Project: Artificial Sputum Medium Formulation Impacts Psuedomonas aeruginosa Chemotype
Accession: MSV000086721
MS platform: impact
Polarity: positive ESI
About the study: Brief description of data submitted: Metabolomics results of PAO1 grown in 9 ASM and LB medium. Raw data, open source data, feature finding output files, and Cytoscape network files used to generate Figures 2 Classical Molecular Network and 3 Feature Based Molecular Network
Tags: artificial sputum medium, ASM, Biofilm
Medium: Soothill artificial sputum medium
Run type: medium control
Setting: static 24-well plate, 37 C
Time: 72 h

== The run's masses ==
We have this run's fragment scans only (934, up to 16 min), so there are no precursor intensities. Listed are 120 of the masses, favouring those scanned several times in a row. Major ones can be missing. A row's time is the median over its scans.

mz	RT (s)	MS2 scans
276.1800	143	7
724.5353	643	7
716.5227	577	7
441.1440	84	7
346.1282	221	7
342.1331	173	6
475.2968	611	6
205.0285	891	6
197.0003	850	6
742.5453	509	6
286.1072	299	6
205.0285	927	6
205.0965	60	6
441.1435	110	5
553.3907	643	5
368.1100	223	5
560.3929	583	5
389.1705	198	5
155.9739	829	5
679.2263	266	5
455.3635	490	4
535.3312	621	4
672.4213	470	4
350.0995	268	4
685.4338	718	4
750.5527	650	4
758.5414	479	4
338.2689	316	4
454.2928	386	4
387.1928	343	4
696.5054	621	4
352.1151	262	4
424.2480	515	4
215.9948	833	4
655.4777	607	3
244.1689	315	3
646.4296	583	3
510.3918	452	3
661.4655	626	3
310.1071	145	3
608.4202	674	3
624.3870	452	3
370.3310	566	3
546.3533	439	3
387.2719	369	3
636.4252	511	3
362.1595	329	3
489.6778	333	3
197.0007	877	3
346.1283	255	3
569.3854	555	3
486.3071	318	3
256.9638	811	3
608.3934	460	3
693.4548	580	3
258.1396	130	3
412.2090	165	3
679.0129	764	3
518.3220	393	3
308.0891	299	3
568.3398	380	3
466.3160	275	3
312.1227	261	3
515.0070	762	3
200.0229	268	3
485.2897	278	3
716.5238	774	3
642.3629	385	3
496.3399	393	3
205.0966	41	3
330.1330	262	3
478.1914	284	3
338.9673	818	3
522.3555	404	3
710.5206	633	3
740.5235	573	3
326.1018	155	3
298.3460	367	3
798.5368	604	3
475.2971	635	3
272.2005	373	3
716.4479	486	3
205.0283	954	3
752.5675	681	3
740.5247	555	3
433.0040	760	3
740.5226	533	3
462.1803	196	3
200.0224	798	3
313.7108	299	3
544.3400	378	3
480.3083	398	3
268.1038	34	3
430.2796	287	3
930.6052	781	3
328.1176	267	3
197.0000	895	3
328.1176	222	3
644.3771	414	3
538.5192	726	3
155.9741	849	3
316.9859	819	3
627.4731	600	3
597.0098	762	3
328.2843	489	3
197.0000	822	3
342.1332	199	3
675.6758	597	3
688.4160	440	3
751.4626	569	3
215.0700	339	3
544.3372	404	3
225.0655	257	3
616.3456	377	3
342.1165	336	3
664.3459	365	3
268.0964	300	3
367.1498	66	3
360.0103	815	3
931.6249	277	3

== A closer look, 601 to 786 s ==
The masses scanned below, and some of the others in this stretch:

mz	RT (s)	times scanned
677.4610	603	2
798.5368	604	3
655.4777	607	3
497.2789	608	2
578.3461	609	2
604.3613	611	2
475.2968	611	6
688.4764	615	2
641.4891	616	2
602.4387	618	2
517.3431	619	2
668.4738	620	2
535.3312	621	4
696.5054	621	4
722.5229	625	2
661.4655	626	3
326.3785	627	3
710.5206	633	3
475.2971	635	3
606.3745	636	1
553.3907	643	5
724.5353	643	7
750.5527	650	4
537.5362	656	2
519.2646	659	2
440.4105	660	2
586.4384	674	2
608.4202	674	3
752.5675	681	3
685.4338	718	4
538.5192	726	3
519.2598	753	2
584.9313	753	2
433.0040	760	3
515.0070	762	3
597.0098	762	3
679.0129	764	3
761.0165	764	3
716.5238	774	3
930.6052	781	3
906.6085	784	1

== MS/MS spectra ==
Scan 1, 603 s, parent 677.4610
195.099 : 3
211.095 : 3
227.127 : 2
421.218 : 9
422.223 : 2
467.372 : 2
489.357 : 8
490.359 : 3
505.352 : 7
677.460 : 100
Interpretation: Tentative composition C37H66NaO9+.
Fragment ions: 195.099 C9H16NaO3+; 227.127 C12H19O4+; 421.218 C21H34NaO7+; 467.372 C28H51O5+; 489.357 C30H49O5+; 677.460 precursor

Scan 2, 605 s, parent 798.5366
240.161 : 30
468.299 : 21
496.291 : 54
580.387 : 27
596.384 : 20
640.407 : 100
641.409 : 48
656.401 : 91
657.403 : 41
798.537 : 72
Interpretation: Formula: undetermined. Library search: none.

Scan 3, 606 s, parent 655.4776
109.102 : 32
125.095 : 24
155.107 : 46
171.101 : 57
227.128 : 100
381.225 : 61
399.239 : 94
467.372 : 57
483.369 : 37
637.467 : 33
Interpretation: Tentative composition C37H67O9+.
Fragment ions: 109.102 C8H13+; 125.095 C8H13O+; 155.107 C9H15O2+; 171.101 C9H15O3+; 227.128 C12H19O4+; 399.239 C21H35O7+; 467.372 C28H51O5+; 483.369 C28H51O6+; 637.467 C37H65O8+ (H2O lost)

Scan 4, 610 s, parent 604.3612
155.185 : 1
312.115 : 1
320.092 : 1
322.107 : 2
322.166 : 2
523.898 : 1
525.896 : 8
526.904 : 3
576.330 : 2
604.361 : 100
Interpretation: Losses from the precursor: C2H4 to 576.330. Formula: undetermined. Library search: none.

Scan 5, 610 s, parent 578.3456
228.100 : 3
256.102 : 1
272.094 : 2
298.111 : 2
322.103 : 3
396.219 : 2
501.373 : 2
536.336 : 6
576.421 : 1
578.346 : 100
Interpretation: Tentative composition C33H49NNaO6+. This scan alone may not settle the call.

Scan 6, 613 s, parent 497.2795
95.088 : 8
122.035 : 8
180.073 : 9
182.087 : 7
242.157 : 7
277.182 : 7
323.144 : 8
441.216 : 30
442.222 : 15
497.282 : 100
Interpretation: Losses from the precursor: C4H8 to 441.216. By mass alone: 122.035 C5H4N3O+. Formula: undetermined. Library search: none.

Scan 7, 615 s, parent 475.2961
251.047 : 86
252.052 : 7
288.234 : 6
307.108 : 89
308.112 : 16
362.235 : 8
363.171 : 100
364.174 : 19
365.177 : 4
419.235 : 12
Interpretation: Likely formula C28H43O4P ([M+H]+, ion C28H44O4P+). Class: Organic phosphoric acids and derivatives.
Fragment ions: 251.047 C12H12O4P+; 307.108 C16H20O4P+; 363.171 C20H28O4P+; 419.235 C24H36O4P+ (C4H8 lost)

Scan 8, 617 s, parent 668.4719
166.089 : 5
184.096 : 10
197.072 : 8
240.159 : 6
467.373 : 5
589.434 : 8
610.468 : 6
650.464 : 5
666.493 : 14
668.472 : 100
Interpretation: Formula: undetermined. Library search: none.

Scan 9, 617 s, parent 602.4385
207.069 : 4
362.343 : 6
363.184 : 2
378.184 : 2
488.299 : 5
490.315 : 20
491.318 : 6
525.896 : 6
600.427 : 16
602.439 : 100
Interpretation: Tentative composition C34H61NNaO6+.

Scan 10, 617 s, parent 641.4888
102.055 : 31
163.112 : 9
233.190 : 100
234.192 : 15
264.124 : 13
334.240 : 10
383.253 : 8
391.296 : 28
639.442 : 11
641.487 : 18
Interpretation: By mass alone: 163.112 C11H15O+, 102.055 C4H8NO2+. Formula: undetermined. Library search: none.

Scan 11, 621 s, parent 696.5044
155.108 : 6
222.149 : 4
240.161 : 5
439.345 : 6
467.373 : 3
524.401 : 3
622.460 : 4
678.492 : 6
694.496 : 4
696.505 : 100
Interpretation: Tentative composition C39H70NO9+. This scan alone may not settle the call.

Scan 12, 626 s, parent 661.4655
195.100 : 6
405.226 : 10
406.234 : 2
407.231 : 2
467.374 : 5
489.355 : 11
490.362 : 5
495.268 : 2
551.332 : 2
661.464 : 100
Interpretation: Tentative composition C37H66NaO8+.
Fragment ions: 405.226 C21H34NaO6+; 467.374 C28H51O5+; 661.464 precursor

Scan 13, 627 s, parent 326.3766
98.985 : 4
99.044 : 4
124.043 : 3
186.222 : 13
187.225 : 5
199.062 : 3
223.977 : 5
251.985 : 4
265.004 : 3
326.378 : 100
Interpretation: Tentative composition C22H48N+. This scan alone may not settle the call.

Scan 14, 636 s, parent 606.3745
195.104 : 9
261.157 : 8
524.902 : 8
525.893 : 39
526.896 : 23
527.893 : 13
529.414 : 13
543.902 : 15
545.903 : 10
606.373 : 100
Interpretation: Formula: undetermined. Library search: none.

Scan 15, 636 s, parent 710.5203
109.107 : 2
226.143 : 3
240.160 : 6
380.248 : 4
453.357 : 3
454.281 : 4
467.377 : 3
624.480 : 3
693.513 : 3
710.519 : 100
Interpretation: Tentative composition C40H72NO9+.

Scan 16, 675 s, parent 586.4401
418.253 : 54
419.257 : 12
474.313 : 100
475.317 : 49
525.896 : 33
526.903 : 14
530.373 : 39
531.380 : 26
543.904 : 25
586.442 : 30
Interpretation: Tentative composition C36H61NO3P+. This scan alone may not settle the call.

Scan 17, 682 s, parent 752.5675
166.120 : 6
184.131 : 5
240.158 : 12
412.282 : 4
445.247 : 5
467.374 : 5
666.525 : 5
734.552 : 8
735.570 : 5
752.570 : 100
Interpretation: Formula: undetermined. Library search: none.

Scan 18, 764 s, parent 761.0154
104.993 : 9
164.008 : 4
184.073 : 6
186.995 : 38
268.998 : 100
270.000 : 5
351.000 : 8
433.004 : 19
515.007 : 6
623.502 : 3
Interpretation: Reads as salt cluster ion (C18H27O18Na10+).

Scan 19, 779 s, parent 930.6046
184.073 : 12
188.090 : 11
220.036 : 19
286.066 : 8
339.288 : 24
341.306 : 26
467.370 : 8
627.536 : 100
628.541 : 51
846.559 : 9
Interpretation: Likely formula C49H88NO13P ([M+H]+, ion C49H89NO13P+).
Fragment ions: 184.073 C5H15NO4P+; 220.036 C7H11NO5P+; 339.288 C21H39O3+; 341.306 C24H39N+•; 627.536 C41H71O4+; 628.541 C37H75NO4P+

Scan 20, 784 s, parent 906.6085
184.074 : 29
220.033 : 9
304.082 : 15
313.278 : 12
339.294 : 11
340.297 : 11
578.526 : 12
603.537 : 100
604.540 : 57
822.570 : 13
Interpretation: Tentative composition C47H89NO13P+.
Fragment ions: 304.082 C15H14NO6+; 578.526 C33H73NO4P+; 603.537 C39H71O4+; 604.540 C35H75NO4P+

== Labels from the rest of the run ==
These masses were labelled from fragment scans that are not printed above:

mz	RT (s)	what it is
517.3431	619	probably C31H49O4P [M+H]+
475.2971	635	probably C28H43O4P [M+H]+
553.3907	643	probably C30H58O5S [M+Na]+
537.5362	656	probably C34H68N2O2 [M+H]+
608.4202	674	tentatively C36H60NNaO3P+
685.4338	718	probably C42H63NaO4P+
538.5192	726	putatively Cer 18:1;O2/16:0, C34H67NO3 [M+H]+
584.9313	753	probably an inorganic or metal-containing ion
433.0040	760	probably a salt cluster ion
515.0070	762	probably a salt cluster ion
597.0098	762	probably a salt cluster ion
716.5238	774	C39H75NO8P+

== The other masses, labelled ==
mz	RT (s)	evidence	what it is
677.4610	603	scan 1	tentatively C37H66NaO9+
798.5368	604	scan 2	unassigned
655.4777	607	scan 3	tentatively C37H67O9+
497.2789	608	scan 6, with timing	probably [M+Na]+ of the molecule that gives 475.2968 (C28H43O4P)
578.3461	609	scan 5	tentatively C33H49NNaO6+
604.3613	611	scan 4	unassigned
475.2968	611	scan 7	probably C28H43O4P [M+H]+
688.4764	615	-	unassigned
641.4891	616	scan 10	unassigned
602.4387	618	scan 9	tentatively C34H61NNaO6+
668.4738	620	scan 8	unassigned
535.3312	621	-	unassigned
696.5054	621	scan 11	tentatively C39H70NO9+
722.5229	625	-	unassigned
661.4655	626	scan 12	tentatively C37H66NaO8+
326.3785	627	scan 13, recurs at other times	tentatively C22H48N+ (perhaps background, or a peak's tail)
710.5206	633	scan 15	tentatively C40H72NO9+
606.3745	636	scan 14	unassigned
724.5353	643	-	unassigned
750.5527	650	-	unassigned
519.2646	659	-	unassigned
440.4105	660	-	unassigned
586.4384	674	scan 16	tentatively C36H61NO3P+
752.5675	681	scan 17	unassigned
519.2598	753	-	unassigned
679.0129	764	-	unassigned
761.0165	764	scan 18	probably a salt cluster ion
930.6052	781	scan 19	probably C49H88NO13P [M+H]+
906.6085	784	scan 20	tentatively C47H89NO13P+

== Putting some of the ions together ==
- At 611 s, 2 masses probably come from one molecule, C28H43O4P: 475.2968 [M+H]+ and 497.2789 [M+Na]+.